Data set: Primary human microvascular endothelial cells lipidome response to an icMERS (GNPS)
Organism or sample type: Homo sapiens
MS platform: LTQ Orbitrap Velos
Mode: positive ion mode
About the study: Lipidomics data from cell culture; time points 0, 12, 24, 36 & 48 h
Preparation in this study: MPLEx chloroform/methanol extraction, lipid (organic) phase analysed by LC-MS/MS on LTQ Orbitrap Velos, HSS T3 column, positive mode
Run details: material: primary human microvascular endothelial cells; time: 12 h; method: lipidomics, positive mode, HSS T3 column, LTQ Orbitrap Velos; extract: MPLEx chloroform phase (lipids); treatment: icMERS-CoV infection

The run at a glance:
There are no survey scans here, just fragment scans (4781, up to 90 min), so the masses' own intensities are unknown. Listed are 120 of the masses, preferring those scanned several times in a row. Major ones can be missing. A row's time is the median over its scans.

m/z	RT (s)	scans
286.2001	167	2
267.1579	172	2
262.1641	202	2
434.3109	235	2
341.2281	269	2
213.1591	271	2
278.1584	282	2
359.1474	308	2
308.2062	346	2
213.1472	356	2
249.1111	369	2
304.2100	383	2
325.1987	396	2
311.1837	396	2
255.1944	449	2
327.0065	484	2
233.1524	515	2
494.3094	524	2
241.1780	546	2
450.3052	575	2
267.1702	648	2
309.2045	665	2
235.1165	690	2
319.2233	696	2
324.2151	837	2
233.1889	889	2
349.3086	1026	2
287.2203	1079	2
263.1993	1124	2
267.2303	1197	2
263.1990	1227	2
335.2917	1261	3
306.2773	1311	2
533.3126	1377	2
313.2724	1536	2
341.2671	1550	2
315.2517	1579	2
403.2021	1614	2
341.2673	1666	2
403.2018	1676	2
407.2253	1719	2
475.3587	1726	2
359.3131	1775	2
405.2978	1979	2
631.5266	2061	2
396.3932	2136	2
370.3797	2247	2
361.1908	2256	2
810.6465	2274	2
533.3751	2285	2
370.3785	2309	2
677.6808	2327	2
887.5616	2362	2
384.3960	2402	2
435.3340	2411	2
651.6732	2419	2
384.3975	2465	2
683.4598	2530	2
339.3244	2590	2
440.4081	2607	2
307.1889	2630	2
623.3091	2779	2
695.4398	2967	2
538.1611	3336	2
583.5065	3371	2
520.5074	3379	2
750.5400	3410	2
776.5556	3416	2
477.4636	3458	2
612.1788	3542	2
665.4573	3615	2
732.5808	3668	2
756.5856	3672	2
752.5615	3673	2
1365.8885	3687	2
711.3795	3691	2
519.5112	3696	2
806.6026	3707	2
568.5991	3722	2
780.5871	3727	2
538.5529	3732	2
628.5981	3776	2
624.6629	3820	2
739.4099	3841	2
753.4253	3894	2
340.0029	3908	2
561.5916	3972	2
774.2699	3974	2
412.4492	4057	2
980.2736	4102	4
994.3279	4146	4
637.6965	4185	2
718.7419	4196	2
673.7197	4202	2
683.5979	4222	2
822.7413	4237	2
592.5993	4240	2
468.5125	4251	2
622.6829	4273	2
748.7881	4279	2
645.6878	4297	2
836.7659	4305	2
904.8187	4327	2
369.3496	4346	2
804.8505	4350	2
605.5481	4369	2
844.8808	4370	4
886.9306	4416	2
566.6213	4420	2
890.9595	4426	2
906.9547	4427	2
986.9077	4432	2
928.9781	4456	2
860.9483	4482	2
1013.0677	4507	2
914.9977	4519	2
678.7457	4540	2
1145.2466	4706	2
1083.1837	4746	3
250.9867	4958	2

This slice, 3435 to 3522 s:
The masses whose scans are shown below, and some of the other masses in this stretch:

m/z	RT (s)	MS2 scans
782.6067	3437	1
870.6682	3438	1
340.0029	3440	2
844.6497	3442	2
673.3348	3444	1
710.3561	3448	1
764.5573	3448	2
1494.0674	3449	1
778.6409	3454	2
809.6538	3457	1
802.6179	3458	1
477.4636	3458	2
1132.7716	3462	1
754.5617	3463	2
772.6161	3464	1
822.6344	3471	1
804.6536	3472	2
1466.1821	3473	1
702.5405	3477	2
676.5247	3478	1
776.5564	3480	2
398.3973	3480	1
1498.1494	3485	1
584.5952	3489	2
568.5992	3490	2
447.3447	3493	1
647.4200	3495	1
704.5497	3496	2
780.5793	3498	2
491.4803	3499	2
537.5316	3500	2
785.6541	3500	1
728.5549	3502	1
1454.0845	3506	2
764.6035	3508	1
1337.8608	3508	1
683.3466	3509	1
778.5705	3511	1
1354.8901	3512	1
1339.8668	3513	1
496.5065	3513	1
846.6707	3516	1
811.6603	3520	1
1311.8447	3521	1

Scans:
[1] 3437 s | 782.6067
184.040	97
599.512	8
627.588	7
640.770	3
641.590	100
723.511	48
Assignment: Best ion formula, uncertain: C45H85NO7P+. A better scan would help confirm this.

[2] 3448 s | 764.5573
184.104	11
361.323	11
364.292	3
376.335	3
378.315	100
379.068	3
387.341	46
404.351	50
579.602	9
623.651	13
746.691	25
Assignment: Best ion formula, uncertain: C44H79NO7P+. Class: Glycerophospholipids. A better scan would help confirm this.
Peaks: 378.315: C27H40N+; 404.351: C26H46NO2+

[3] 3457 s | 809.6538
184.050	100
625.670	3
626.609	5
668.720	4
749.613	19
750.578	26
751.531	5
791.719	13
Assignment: Tentatively the lipid SM 42:4;O2 (C47H89N2O6P, [M+H]+). A better scan would help confirm this.
Peaks: 184.050: C12H8O2+•; 750.578: C44H81NO6P+ loss of C3H9N

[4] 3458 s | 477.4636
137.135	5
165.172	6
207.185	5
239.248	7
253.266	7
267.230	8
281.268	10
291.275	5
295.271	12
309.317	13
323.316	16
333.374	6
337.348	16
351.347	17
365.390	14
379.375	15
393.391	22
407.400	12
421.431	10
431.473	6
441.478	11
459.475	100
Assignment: The ion is C32H61O2+. A better scan would help confirm this. Much of the strong signal is not assigned to this ion.

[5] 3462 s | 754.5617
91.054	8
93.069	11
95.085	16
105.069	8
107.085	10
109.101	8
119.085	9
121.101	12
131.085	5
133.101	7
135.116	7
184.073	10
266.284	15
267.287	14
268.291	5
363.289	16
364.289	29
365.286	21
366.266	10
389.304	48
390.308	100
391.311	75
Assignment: Fragments with one fitting formula: 135.116 C10H15+, 133.101 C10H13+, 131.085 C10H11+, 121.101 C9H13+, 119.085 C9H11+, 109.101 C8H13+, 107.085 C8H11+, 105.069 C8H9+, 95.085 C7H11+, 93.069 C7H9+, 91.054 C7H7+.

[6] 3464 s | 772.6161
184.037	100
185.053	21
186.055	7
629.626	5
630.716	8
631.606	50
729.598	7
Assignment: Best ion formula, uncertain: C44H87NO7P+.
Peaks: 184.037: C4H11NO5P+

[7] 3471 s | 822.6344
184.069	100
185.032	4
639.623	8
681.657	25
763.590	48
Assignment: Best ion formula, uncertain: C48H89NO7P+. A better scan would help confirm this.

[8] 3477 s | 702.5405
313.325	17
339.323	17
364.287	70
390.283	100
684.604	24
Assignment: The ion is C39H77NO7P+. A better scan would help confirm this.

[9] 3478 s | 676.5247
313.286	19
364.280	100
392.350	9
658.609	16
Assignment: Best ion formula, uncertain: C37H75NO7P+.

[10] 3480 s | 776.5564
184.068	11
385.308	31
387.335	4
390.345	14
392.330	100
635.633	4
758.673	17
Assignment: Best ion formula, uncertain: C45H79NO7P+. Class: Glycerophospholipids. A better scan would help confirm this.
Peaks: 385.308: C26H41O2+; 392.330: C28H42N+

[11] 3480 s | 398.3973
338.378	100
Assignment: Ion C25H52NO2+, likely [M+H]+ of C25H51NO2; structure open. A better scan would help confirm this.
Peaks: 338.378: C23H48N+ loss of C2H4O2

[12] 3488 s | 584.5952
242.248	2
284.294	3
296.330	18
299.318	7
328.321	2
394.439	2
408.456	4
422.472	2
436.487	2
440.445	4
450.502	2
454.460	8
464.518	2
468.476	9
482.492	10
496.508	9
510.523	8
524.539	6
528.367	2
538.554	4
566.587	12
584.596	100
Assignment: Best ion formula, uncertain: C37H78NO3+.
Peaks: 242.248: C15H32NO+; 284.294: C18H38NO+; 296.330: C20H42N+; 328.321: C20H42NO2+; 394.439: C27H56N+; 408.456: C28H58N+; 422.472: C29H60N+; 436.487: C30H62N+; 440.445: C28H58NO2+; 450.502: C31H64N+; 454.460: C29H60NO2+; 464.518: C32H66N+; 468.476: C30H62NO2+; 482.492: C31H64NO2+; 496.508: C32H66NO2+ loss of C5H12O; 510.523: C33H68NO2+ loss of C4H10O; 524.539: C34H70NO2+ loss of C3H8O; 538.554: C35H72NO2+ loss of C2H6O; 566.587: C37H76NO2+ loss of H2O; 584.596: C37H78NO3+ (precursor)

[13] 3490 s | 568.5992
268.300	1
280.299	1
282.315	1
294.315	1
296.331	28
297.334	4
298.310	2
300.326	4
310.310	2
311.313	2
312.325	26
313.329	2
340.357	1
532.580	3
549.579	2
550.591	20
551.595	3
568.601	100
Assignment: Ion C37H78NO2+, likely [M+H]+ of C37H77NO2; structure open.
Chance of each structure for C37H77NO2 [M+H]+: 1-[2-hydroxyoctadecyl(methyl)amino]octadecan-2-ol, CCCCCCCCCCCCCCCCC(O)CN(C)CC(O)CCCCCCCCCCCCCCCC 41%; CCCCCCCCCCCCCCCCCC[N+](C)([O-])CC(O)CCCCCCCCCCCCCCCC (in silico) 6%; not listed 53%
Peaks: 280.299: C19H38N+; 296.331: C20H42N+; 298.310: C19H40NO+; 300.326: C19H42NO+; 310.310: C20H40NO+; 312.325: C20H42NO+; 532.580: C37H74N+ loss of 2 H2O; 550.591: C37H76NO+ loss of H2O; 568.601: C37H78NO2+ (precursor)

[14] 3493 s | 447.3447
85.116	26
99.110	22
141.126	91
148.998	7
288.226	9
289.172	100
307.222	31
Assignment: Best ion formula, uncertain: C28H47O4+. Much of the strong signal is not assigned to this ion.

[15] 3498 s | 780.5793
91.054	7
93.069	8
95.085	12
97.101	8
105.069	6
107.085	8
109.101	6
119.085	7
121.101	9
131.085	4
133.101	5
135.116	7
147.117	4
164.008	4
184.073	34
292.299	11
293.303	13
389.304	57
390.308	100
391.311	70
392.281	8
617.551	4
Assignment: Best ion formula, uncertain: C45H81NO7P+. The selected precursor is its M+2 isotope peak.

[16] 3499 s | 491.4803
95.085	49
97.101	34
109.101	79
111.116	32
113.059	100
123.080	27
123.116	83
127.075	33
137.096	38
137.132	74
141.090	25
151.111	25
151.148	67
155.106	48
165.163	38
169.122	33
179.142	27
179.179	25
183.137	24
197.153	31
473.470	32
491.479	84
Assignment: Best ion formula, uncertain: C33H63O2+.
Peaks: 95.085: C7H11+; 97.101: C7H13+; 109.101: C8H13+; 111.116: C8H15+; 113.059: C6H9O2+; 123.080: C8H11O+; 123.116: C9H15+; 127.075: C7H11O2+; 137.096: C9H13O+; 137.132: C10H17+; 141.090: C8H13O2+; 151.111: C10H15O+; 151.148: C11H19+; 155.106: C9H15O2+; 165.163: C12H21+; 169.122: C10H17O2+; 179.142: C12H19O+; 179.179: C13H23+; 183.137: C11H19O2+; 197.153: C12H21O2+; 473.470: C33H61O+ loss of H2O; 491.479: C33H63O2+ (precursor)

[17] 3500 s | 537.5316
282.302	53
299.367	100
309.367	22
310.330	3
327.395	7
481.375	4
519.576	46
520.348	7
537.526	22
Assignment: The ion is C34H69N2O2+. A better scan would help confirm this.

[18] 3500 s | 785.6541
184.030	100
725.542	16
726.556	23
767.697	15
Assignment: Likely the lipid SM 40:2;O2 (C45H89N2O6P, [M+H]+). A better scan would help confirm this.

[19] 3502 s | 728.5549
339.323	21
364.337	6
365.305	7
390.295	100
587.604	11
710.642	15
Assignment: Best ion formula, uncertain: C41H79NO7P+. A better scan would help confirm this.

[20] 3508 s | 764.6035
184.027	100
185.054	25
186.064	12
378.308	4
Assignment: Best ion formula, uncertain: C45H82NO8+. A better scan would help confirm this. Much of the strong signal is not assigned to this ion.

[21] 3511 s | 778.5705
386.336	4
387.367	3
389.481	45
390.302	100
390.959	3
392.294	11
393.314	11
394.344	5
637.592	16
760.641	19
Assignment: Ion C45H81NO7P+, likely [M+H-H2O]+ of C45H82NO8P; structure open.
Peaks: 392.294: C27H38NO+; 637.592: C44H77O2+

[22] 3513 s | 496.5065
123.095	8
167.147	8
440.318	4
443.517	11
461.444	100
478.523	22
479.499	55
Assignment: Best ion formula, uncertain: C32H66NO2+. A better scan would help confirm this. Much of the strong signal is not assigned to this ion.

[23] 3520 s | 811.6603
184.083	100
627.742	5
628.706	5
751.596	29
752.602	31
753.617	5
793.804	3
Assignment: Tentatively the lipid SM 42:3;O2 (C47H91N2O6P, [M+H]+).
Peaks: 184.083: C8H12N2O3+•; 751.596: C45H84O6P+ loss of C2H8N2; 752.602: C45H85O6P+•; 753.617: C45H86O6P+ loss of C2H6N2

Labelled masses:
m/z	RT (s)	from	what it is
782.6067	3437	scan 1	tentatively C45H85NO7P+
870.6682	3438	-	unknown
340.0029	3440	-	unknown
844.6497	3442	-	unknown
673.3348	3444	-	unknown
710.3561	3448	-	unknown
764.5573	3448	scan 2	tentatively C44H79NO7P+
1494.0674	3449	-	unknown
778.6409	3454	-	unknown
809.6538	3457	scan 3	tentatively SM 42:4;O2, C47H89N2O6P [M+H]+
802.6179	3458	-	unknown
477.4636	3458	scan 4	probably C32H61O2+ (the spectrum may be mixed)
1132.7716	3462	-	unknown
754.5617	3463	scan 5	unknown
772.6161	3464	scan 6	tentatively C44H87NO7P+
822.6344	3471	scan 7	tentatively C48H89NO7P+
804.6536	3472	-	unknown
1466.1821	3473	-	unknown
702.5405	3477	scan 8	probably C39H77NO7P+
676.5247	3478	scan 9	tentatively C37H75NO7P+
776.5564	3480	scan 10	tentatively C45H79NO7P+
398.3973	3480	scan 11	probably C25H51NO2 [M+H]+
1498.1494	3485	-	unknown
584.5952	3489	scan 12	tentatively C37H78NO3+
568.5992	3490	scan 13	probably C37H77NO2 [M+H]+
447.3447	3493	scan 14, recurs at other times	tentatively C28H47O4+ (the spectrum may be mixed) (perhaps background, or a peak's tail)
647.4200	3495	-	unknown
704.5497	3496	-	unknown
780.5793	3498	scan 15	perhaps an isotope peak of C45H81NO7P+
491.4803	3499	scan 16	tentatively C33H63O2+
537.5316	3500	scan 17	probably C34H69N2O2+
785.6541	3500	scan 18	likely SM 40:2;O2, C45H89N2O6P [M+H]+
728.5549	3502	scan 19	tentatively C41H79NO7P+
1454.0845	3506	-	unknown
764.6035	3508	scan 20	tentatively C45H82NO8+ (the spectrum may be mixed)
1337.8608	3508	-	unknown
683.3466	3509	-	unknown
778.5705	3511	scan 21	probably C45H82NO8P [M+H-H2O]+
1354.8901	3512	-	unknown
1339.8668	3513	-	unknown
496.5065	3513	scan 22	tentatively C32H66NO2+ (the spectrum may be mixed)
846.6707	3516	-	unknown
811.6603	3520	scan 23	tentatively SM 42:3;O2, C47H91N2O6P [M+H]+
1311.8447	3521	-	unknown